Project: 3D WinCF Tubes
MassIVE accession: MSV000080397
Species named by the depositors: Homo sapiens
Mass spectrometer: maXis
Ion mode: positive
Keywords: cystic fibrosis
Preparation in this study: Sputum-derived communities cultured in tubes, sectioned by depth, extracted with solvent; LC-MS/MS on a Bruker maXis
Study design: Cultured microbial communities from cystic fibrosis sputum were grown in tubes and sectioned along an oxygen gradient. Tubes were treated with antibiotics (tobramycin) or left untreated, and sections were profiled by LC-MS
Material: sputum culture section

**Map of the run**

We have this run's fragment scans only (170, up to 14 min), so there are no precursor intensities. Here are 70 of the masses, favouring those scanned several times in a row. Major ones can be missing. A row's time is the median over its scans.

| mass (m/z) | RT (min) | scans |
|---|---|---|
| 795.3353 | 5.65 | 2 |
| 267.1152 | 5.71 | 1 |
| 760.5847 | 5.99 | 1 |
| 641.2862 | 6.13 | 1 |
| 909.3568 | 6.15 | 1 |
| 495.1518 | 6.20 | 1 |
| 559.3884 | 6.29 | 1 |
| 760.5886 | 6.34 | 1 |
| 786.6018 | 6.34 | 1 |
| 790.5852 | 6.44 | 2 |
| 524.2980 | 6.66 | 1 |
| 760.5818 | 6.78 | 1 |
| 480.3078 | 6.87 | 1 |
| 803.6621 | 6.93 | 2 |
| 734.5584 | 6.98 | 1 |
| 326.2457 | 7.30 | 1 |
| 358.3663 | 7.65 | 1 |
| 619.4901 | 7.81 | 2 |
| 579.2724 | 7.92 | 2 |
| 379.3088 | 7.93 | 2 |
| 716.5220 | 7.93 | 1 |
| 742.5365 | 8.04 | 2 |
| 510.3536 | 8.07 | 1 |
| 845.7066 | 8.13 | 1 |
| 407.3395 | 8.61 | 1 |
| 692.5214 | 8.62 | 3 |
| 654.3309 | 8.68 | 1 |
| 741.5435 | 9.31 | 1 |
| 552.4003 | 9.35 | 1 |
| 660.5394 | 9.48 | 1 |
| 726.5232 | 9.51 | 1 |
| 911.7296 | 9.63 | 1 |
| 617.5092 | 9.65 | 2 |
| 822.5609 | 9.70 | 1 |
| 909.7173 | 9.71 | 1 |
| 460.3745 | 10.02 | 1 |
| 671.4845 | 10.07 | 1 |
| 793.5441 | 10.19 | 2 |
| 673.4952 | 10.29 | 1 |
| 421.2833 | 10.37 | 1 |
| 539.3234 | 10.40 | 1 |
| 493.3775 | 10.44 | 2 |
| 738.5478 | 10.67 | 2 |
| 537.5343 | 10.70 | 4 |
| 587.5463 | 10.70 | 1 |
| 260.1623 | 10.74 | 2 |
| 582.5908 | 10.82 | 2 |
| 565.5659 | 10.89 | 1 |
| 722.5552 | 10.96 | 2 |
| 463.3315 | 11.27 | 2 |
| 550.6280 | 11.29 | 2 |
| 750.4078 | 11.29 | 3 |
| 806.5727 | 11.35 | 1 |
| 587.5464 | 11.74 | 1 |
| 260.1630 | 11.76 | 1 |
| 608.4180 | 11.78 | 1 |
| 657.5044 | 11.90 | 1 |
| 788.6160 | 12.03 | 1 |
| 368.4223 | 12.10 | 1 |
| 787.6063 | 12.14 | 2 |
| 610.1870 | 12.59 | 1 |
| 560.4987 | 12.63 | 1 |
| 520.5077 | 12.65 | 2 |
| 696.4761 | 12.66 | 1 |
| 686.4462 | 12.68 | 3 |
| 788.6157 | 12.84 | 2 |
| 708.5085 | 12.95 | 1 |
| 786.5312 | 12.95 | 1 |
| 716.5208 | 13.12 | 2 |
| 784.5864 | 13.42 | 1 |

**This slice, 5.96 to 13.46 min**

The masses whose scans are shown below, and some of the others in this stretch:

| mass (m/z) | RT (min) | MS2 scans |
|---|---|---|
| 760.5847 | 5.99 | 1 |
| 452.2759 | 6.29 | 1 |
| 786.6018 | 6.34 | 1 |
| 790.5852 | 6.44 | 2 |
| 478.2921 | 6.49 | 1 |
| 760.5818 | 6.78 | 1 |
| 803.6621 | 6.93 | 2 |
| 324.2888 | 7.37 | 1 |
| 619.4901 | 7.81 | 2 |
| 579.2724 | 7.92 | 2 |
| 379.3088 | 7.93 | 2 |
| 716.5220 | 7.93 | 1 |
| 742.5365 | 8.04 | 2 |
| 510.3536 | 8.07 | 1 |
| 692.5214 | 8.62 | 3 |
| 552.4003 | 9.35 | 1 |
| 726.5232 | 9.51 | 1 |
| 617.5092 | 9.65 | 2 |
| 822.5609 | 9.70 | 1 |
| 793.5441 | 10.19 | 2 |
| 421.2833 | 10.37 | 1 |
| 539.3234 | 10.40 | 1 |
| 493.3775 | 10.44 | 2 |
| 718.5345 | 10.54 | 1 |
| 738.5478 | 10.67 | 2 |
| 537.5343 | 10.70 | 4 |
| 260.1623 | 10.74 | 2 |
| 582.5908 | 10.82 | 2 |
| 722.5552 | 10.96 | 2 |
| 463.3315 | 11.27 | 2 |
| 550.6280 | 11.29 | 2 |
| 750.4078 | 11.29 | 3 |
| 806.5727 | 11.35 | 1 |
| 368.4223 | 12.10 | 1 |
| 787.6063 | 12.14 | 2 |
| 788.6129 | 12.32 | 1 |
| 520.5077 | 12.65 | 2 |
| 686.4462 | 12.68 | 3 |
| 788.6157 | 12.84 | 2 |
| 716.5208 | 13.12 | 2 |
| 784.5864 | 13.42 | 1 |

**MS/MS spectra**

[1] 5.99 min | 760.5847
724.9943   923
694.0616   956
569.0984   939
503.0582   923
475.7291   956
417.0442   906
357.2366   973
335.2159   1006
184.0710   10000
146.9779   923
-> Ion formula C42H83NO8P+; adduct and structure open. (p = 0.96) Likely class: Glycerophospholipids.

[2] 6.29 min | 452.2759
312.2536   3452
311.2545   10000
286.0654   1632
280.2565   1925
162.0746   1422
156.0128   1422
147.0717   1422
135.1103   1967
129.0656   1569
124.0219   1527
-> Assigned product ions: 312.2536 C18H34NO3+, 311.2545 C19H35O3+, 162.0746 C6H12NO4+. Lipid: LPE 16:1 (C21H42NO7P, [M+H]+). The chain is known only by its carbons and double bonds.

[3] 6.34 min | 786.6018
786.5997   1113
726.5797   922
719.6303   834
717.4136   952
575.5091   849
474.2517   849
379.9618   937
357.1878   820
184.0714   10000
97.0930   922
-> PC 36:2, C44H84NO8P, [M+H]+; phosphatidylcholine by its class-specific fragments.

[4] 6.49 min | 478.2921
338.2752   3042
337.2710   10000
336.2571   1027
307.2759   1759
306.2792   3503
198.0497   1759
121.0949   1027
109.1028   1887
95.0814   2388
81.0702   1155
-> Peaks explained: 337.2710 C21H37O3+, 306.2792 C20H36NO+, 81.0702 C6H9+. Level 3: LPE 18:2 | C23H44NO7P | [M+H]+.

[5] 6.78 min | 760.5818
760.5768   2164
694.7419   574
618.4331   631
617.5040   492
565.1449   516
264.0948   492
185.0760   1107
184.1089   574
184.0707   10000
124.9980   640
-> [M+H]+ of PC 34:1, C42H82NO8P (rule-based lipid annotation). Only the total of carbons and double bonds is known.

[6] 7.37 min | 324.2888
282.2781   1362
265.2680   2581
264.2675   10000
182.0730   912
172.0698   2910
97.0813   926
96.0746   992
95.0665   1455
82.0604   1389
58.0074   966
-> Ion formula C20H38NO2+; adduct and structure open. (p = 0.94) Likely class: Sphingolipids.

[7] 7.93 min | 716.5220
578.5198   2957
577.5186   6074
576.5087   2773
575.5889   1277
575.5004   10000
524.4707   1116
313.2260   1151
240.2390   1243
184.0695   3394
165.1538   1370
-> Fragment formulas: 577.5186 C37H69O4+, 576.5087 C33H71NO4P+, 575.5004 C37H67O4+. Ion formula C39H75NO8P+; adduct and structure open. (p = 0.98) Likely class: Glycerophospholipids.

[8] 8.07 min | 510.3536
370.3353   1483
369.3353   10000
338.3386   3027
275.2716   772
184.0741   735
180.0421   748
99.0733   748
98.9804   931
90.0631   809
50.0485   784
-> Assigned product ions: 369.3353 C23H45O3+, 338.3386 C22H44NO+, 275.2716 C20H35+, 180.0421 C5H11NO4P+. Ion formula C25H53NO7P+; adduct and structure open. (p = 0.99)

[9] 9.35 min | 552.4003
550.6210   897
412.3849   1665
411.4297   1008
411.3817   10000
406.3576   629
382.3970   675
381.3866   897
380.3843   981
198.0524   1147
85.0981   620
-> Assigned product ions: 411.3817 C26H51O3+, 380.3843 C25H50NO+, 198.0524 C5H13NO5P+. Fragments are those of a lysophosphatidylethanolamine. Mass fits LPE 23:0, C28H58NO7P, as [M+H]+.

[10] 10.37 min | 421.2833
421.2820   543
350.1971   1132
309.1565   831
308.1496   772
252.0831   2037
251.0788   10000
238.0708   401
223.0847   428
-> C27H37N2O2+; most likely C27H36N2O2 as [M+H]+. No structure assigned. (p = 0.96). Likely class: Anthracenes.
Structure candidates for C27H36N2O2 [M+H]+, most likely first: 1-(2-ethylhexylamino)-4-(pentylamino)anthracene-9,10-dione, CCCCCNc1ccc(NCC(CC)CCCC)c2c1C(=O)c1ccccc1C2=O (10%); CCCCCCCCNc1ccc(NCCCCC)c2c1C(=O)c1ccccc1C2=O (in silico) (9%); CCCCC(CC)CNc1ccc(NCCC(C)C)c2c1C(=O)c1ccccc1C2=O (9%); something else (72%)

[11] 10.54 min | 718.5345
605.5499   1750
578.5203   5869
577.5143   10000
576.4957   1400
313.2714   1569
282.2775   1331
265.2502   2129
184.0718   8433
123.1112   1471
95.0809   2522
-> Peaks explained: 578.5203 C33H73NO4P+, 577.5143 C37H69O4+. Ion formula C39H77NO8P+; adduct and structure open. (p = 0.98) Likely class: Glycerophospholipids.

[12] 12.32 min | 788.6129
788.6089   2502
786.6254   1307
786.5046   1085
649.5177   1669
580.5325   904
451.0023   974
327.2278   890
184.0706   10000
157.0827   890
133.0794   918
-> phosphatidylcholine; PC 36:1; C44H86NO8P; [M+H]+.

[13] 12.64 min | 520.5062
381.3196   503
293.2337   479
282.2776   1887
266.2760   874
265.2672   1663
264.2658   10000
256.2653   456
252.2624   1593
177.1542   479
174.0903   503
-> Lipid: Cer 18:1;O2/16:0 (C34H67NO3, [M+H-H2O]+).

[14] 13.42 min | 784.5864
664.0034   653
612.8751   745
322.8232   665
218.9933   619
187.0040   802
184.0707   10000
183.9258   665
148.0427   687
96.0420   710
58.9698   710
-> Ion formula C44H83NO8P+; adduct and structure open. (p = 0.97)

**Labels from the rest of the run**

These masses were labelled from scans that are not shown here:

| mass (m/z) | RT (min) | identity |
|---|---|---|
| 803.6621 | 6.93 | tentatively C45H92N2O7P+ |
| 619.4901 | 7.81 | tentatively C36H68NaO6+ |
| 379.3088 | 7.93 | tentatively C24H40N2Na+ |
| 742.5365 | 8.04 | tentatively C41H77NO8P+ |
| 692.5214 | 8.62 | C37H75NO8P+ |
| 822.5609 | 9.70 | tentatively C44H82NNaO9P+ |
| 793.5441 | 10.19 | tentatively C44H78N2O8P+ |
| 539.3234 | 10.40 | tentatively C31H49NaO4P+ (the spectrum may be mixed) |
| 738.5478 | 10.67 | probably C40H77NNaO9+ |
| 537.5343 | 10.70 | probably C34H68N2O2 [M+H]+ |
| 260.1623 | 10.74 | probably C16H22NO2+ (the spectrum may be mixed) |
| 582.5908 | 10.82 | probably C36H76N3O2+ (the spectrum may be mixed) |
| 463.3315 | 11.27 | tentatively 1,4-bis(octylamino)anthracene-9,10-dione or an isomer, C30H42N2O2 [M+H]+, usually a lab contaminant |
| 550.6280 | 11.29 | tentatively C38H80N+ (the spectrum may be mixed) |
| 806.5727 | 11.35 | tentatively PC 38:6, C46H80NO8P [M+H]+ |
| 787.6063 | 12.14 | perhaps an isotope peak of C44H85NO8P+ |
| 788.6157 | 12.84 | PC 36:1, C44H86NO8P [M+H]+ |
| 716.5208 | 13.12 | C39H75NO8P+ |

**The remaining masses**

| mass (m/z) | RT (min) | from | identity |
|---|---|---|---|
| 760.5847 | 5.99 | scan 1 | C42H83NO8P+ |
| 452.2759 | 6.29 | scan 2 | LPE 16:1, C21H42NO7P [M+H]+ |
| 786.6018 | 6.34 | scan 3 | PC 36:2, C44H84NO8P [M+H]+ |
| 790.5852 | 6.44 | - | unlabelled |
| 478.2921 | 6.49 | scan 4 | LPE 18:2, C23H44NO7P [M+H]+ |
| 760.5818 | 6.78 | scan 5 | PC 34:1, C42H82NO8P [M+H]+ |
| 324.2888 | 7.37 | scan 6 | C20H38NO2+ |
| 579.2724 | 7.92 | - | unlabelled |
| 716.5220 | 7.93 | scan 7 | C39H75NO8P+ |
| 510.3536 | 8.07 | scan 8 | C25H53NO7P+ |
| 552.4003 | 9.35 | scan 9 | LPE 23:0, C28H58NO7P [M+H]+ |
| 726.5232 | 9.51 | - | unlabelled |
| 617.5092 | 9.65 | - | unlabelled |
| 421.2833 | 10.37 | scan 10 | probably C27H36N2O2 [M+H]+ |
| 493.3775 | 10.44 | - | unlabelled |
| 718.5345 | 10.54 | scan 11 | C39H77NO8P+ |
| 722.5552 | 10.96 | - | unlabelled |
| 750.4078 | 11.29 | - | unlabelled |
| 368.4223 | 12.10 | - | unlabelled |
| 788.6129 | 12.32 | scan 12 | PC 36:1, C44H86NO8P [M+H]+ |
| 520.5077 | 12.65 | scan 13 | Cer 18:1;O2/16:0, C34H67NO3 [M+H-H2O]+ |
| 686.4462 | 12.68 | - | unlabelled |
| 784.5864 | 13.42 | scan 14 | C44H83NO8P+ |